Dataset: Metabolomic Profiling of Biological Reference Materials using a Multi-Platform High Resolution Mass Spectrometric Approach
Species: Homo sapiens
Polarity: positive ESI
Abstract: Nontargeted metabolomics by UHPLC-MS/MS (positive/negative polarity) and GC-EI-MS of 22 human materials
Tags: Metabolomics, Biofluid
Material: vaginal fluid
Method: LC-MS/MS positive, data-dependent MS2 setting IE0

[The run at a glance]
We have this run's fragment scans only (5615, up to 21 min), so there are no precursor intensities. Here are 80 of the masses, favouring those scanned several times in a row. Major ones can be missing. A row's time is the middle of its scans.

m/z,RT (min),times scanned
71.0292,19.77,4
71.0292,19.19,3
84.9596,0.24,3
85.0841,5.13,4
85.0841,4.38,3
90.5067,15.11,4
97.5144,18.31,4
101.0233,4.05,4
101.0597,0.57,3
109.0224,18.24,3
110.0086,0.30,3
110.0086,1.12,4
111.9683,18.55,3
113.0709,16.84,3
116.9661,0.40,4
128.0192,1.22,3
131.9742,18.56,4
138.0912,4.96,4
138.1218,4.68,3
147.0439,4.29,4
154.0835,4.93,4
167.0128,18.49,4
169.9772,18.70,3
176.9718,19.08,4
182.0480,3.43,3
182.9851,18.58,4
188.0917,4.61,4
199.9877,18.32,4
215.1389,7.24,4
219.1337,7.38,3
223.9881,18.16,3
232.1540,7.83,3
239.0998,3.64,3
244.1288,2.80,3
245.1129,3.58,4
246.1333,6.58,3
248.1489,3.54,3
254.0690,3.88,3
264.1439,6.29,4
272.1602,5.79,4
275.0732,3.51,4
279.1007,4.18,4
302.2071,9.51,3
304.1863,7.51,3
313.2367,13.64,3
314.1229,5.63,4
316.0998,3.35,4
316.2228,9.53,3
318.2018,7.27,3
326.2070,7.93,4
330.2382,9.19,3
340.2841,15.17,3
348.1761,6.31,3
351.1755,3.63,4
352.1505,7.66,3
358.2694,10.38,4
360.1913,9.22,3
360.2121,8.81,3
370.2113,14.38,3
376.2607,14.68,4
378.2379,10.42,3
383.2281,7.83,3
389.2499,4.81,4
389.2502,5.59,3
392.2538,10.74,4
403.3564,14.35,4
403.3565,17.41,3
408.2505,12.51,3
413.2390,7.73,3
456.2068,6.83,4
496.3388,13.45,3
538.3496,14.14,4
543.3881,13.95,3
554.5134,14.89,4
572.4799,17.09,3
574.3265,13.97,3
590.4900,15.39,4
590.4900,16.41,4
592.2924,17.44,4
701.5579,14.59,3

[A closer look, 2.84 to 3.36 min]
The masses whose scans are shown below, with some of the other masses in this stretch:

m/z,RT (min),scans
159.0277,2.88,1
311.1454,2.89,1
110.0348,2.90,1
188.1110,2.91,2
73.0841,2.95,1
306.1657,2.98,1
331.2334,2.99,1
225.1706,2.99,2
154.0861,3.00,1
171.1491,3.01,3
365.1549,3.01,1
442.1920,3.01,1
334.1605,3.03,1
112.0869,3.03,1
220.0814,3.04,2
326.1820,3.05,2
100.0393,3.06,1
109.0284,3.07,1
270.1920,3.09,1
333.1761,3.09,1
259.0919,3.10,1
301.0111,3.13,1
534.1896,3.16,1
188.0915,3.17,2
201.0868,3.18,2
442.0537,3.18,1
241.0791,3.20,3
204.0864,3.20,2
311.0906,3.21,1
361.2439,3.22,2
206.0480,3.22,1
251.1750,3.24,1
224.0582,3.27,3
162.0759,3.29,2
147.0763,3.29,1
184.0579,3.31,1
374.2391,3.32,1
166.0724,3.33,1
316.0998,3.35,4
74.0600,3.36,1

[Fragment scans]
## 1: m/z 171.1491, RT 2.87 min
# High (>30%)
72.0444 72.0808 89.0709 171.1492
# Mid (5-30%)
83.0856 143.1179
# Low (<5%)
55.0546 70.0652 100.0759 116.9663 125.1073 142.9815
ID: C9H19N2O+; most likely C9H18N2O as [M+H]+. No structure assigned. (p = 0.94).
Chance of each structure for C9H18N2O [M+H]+: 3-Cyclohexyl-1,1-dimethylurea, CN(C)C(=O)NC1CCCCC1: 0.17; other: 0.83
Assigned peaks: 55.0546: C4H7+; 70.0652: C4H8N+; 72.0444: C3H6NO+ (C6H13N lost); 72.0808: C4H10N+ (C5H9NO lost); 83.0856: C6H11+ (C3H8N2O lost); 89.0709: C3H9N2O+ (C6H10 lost); 125.1073: C7H13N2+ (C2H6O lost); 143.1179: C7H15N2O+ (C2H4 lost); 171.1492: precursor

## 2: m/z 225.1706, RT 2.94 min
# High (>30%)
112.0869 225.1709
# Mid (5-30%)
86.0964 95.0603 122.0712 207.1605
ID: C11H21N4O+; most likely C11H20N4O as [M+H]+. No structure assigned. (p = 1.00).
Chance of each structure for C11H20N4O [M+H]+: 2-amino-N-[2-(1H-imidazol-5-yl)ethyl]-4-methylpentanamide, CC(C)CC(N)C(=O)NCCc1cnc[nH]1: 0.18; other: 0.82
Assigned peaks: 86.0964: C5H12N+; 95.0603: C5H7N2+; 112.0869: C5H10N3+; 122.0712: C6H8N3+; 207.1605: C11H19N4+ (H2O lost); 225.1709: precursor

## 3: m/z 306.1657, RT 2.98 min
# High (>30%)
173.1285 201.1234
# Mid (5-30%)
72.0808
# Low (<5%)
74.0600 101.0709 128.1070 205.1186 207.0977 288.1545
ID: C12H24N3O6+; most likely C12H23N3O6 as [M+H]+. No structure assigned. (p = 1.00).
Chance of each structure for C12H23N3O6 [M+H]+: Thr-Val-Ser, CC(C)C(NC(=O)C(N)C(C)O)C(=O)NC(CO)C(=O)O: 0.49; other: 0.51
Assigned peaks: 72.0808: C4H10N+; 74.0600: C3H8NO+; 101.0709: C4H9N2O+; 173.1285: C8H17N2O2+; 201.1234: C9H17N2O3+

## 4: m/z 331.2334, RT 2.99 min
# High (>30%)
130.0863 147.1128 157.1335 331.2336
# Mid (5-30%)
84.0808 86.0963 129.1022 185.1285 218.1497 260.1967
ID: [M+H]+ of C15H30N4O4; a weak lead is alanylisoleucyllysine, CCC(C)C(NC(=O)C(C)N)C(=O)NC(CCCCN)C(=O)O or something close to it. (p = 0.51).
Chance of each structure for C15H30N4O4 [M+H]+: alanylisoleucyllysine, CCC(C)C(NC(=O)C(C)N)C(=O)NC(CCCCN)C(=O)O: 0.08; alanylleucyllysine, CC(C)CC(NC(=O)C(C)N)C(=O)NC(CCCCN)C(=O)O: 0.06; other: 0.86
Assigned peaks: 84.0808: C5H10N+; 86.0963: C5H12N+; 129.1022: C6H13N2O+; 130.0863: C6H12NO2+; 147.1128: C6H15N2O2+; 157.1335: C8H17N2O+; 185.1285: C9H17N2O2+; 218.1497: C9H20N3O3+; 260.1967: C12H26N3O3+ (C3H5NO lost); 331.2336: precursor

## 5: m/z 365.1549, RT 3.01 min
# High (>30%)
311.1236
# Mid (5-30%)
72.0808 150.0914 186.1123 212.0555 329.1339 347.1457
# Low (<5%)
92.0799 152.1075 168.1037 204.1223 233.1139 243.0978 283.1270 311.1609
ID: C14H25N2O9+; most likely C14H24N2O9 as [M+H]+. No structure assigned. (p = 0.98). Class: Carboxylic acids and derivatives.
Assigned peaks: 72.0808: C4H10N+; 150.0914: C9H12NO+; 186.1123: C9H16NO3+; 311.1236: C14H19N2O6+ (3 H2O lost); 329.1339: C14H21N2O7+ (2 H2O lost); 347.1457: C14H23N2O8+ (H2O lost)

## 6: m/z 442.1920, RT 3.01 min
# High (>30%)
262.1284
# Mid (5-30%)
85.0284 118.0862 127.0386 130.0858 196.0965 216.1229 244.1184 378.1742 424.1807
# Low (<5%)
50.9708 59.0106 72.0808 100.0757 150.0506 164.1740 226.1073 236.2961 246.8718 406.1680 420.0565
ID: Composition C17H32NO12+; not identified further. (p = 1.00).
Assigned peaks: 85.0284: C4H5O2+; 118.0862: C5H12NO2+; 127.0386: C6H7O3+; 130.0858: C6H12NO2+; 196.0965: C10H14NO3+; 216.1229: C10H18NO4+; 244.1184: C11H18NO5+; 262.1284: C11H20NO6+; 424.1807: C17H30NO11+ (H2O lost)

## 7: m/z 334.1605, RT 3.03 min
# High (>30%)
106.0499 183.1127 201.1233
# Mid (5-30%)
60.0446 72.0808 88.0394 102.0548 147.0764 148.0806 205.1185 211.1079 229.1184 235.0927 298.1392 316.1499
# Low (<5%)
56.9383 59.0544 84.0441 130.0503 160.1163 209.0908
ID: C13H24N3O7+; most likely C13H23N3O7 as [M+H]+. No structure assigned. (p = 1.00).
Chance of each structure for C13H23N3O7 [M+H]+: Glu-Val-Ser, CC(C)C(NC(=O)C(N)CCC(=O)O)C(=O)NC(CO)C(=O)O: 0.44; other: 0.56
Assigned peaks: 60.0446: C2H6NO+; 72.0808: C4H10N+; 84.0441: C4H6NO+; 88.0394: C3H6NO2+; 102.0548: C4H8NO2+; 106.0499: C3H8NO3+; 130.0503: C5H8NO3+; 147.0764: C5H11N2O3+; 183.1127: C9H15N2O2+; 201.1233: C9H17N2O3+; 205.1185: C8H17N2O4+; 211.1079: C10H15N2O3+; 229.1184: C10H17N2O4+; 235.0927: C8H15N2O6+ (C5H9NO lost); 298.1392: C13H20N3O5+ (2 H2O lost); 316.1499: C13H22N3O6+ (H2O lost)

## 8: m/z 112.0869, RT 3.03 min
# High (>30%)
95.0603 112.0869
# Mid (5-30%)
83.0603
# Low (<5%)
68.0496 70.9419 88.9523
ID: Composition C5H10N3+; not identified further. (p = 1.00).
Assigned peaks: 83.0603: C4H7N2+ (CH3N lost); 95.0603: C5H7N2+ (NH3 lost); 112.0869: precursor

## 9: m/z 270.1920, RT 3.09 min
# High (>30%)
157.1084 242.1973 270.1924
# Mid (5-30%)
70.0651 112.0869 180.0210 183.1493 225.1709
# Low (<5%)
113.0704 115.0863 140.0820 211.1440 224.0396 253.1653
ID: Ion formula probably C12H24N5O2+. (p = 0.83).
Assigned peaks: 70.0651: C4H8N+; 112.0869: C5H10N3+; 157.1084: C6H13N4O+; 183.1493: C10H19N2O+ (C2H5N3O lost); 225.1709: C11H21N4O+ (CH3NO lost); 242.1973: C11H24N5O+ (CO lost); 253.1653: C12H21N4O2+ (NH3 lost); 270.1924: precursor

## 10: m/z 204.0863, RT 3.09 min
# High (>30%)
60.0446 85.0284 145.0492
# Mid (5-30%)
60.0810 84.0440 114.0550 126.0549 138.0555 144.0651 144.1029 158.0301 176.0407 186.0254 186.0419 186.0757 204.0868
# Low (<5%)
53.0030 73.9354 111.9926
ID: Composition C8H14NO5+; not identified further. (p = 0.99).
Assigned peaks: 60.0446: C2H6NO+; 60.0810: C3H10N+; 84.0440: C4H6NO+; 85.0284: C4H5O2+; 114.0550: C5H8NO2+ (C3H6O3 lost); 126.0549: C6H8NO2+ (C2H6O3 lost); 138.0555: C7H8NO2+; 144.0651: C6H10NO3+ (C2H4O2 lost); 145.0492: C6H9O4+ (C2H5NO lost); 186.0757: C8H12NO4+ (H2O lost); 204.0868: precursor

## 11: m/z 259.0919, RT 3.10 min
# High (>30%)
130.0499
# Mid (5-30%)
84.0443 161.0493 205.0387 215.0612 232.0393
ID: Composition C10H15N2O6+; not identified further. (p = 1.00).
Assigned peaks: 84.0443: C4H6NO+; 130.0499: C5H8NO3+

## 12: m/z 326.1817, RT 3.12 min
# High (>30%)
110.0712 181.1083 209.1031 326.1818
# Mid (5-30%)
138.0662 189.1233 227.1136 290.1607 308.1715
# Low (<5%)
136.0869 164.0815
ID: C14H24N5O4+; most likely C14H23N5O4 as [M+H]+. No structure assigned. (p = 0.99).
Chance of each structure for C14H23N5O4 [M+H]+: CC(NC(=O)C(N)Cc1cnc[nH]1)C(=O)NC(C(=O)O)C(C)C: 0.45; other: 0.55
Assigned peaks: 110.0712: C5H8N3+; 138.0662: C6H8N3O+; 181.1083: C8H13N4O+; 189.1233: C8H17N2O3+; 209.1031: C9H13N4O2+; 227.1136: C9H15N4O3+ (C5H9NO lost); 290.1607: C14H20N5O2+ (2 H2O lost); 308.1715: C14H22N5O3+ (H2O lost); 326.1818: precursor

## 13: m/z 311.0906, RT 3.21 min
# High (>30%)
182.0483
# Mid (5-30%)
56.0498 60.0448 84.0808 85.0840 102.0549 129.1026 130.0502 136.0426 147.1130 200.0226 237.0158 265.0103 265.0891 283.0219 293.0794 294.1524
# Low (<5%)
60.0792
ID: C10H19N2O7S+; most likely C10H18N2O7S as [M+H]+. No structure assigned. (p = 0.95).
Chance of each structure for C10H18N2O7S [M+H]+: CS(=O)(=O)CCC(NC(=O)CCC(N)C(=O)O)C(=O)O (in silico): 0.06; CC(=O)NC(CO)C(=O)NC(CCS(C)(=O)=O)C(=O)O (in silico): 0.05; other: 0.89
Assigned peaks: 56.0498: C3H6N+; 60.0448: C2H6NO+; 84.0808: C5H10N+; 102.0549: C4H8NO2+; 129.1026: C6H13N2O+; 130.0502: C5H8NO3+; 136.0426: C4H10NO2S+; 147.1130: C6H15N2O2+; 182.0483: C5H12NO4S+; 200.0226: C4H10NO6S+; 293.0794: C10H17N2O6S+ (H2O lost)

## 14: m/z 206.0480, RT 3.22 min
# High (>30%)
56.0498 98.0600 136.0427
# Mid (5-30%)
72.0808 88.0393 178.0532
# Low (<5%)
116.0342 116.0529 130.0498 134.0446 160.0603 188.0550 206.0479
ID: Composition C7H12NO4S+; not identified further. (p = 1.00).
Assigned peaks: 56.0498: C3H6N+; 72.0808: C4H10N+; 88.0393: C3H6NO2+; 98.0600: C5H8NO+; 130.0498: C5H8NO3+ (C2H4OS lost); 136.0427: C4H10NO2S+ (C3H2O2 lost); 178.0532: C6H12NO3S+ (CO lost); 206.0479: precursor

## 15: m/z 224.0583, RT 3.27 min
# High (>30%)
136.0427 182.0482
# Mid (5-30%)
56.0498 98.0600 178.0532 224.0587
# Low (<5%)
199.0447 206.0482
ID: Likely N-acetyl-methionine sulfone, CC(=O)NC(CCS(C)(=O)=O)C(=O)O (C7H13NO5S, [M+H]+). (p = 0.71).
Chance of each structure for C7H13NO5S [M+H]+: N-acetyl-methionine sulfone, CC(=O)NC(CCS(C)(=O)=O)C(=O)O: 0.71; other: 0.29
Assigned peaks: 56.0498: C3H6N+; 98.0600: C5H8NO+; 136.0427: C4H10NO2S+ (C3H4O3 lost); 178.0532: C6H12NO3S+ (CH2O2 lost); 182.0482: C5H12NO4S+ (C2H2O lost); 206.0482: C7H12NO4S+ (H2O lost); 224.0587: precursor

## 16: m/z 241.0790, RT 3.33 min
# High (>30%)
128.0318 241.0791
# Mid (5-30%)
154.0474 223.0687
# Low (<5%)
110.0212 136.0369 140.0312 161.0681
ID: C8H14N2NaO5+; most likely C8H14N2O5 as [M+Na]+. No structure assigned. (p = 0.92).
Assigned peaks: 110.0212: C3H5NNaO2+; 128.0318: C3H7NNaO3+; 154.0474: C5H9NNaO3+ (C3H5NO2 lost); 223.0687: C8H12N2NaO4+ (H2O lost); 241.0791: precursor

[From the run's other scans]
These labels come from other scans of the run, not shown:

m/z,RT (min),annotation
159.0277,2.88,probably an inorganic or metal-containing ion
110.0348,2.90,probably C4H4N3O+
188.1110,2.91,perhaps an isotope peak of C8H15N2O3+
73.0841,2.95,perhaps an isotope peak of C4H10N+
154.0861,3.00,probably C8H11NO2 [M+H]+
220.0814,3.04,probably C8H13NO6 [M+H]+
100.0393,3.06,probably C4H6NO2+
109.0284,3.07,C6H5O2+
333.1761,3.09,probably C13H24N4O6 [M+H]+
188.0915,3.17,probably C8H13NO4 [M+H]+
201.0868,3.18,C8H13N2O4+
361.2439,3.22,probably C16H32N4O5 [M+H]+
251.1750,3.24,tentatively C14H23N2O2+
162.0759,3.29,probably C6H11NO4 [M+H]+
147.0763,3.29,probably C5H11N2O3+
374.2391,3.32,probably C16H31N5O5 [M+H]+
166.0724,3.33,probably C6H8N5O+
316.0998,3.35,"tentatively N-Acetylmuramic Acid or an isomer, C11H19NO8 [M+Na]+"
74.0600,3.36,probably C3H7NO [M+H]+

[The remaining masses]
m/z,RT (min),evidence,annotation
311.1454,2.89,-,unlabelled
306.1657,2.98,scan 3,probably C12H23N3O6 [M+H]+
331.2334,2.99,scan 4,"tentatively alanylisoleucyllysine or an isomer, C15H30N4O4 [M+H]+"
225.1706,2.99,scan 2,probably C11H20N4O [M+H]+
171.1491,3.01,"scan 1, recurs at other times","probably C9H18N2O [M+H]+ (perhaps background, or a peak's tail)"
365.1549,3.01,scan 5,probably C14H24N2O9 [M+H]+
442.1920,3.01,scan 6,C17H32NO12+
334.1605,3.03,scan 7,probably C13H23N3O7 [M+H]+
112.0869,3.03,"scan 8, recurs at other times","C5H10N3+ (perhaps background, or a peak's tail)"
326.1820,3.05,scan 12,probably C14H23N5O4 [M+H]+
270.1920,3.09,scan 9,tentatively C12H24N5O2+
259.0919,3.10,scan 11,C10H15N2O6+
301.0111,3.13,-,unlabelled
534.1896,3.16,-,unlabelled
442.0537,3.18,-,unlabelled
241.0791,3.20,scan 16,probably C8H14N2O5 [M+Na]+
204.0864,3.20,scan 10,C8H14NO5+
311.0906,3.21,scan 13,probably C10H18N2O7S [M+H]+
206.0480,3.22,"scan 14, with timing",probably [M+H-H2O]+ of the molecule that gives 224.0582 (likely N-acetyl-methionine sulfone)
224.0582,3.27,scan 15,"likely N-acetyl-methionine sulfone, C7H13NO5S [M+H]+"
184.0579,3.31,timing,probably [M+Na]+ of the molecule that gives 162.0759 (C6H11NO4)

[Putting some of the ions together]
- At 3.27 min, 2 masses probably come from one molecule, likely N-acetyl-methionine sulfone (C7H13NO5S): 224.0582 [M+H]+ and 206.0480 [M+H-H2O]+.
- At 3.29 min, 2 masses probably come from one molecule, C6H11NO4: 162.0759 [M+H]+ and 184.0579 [M+Na]+.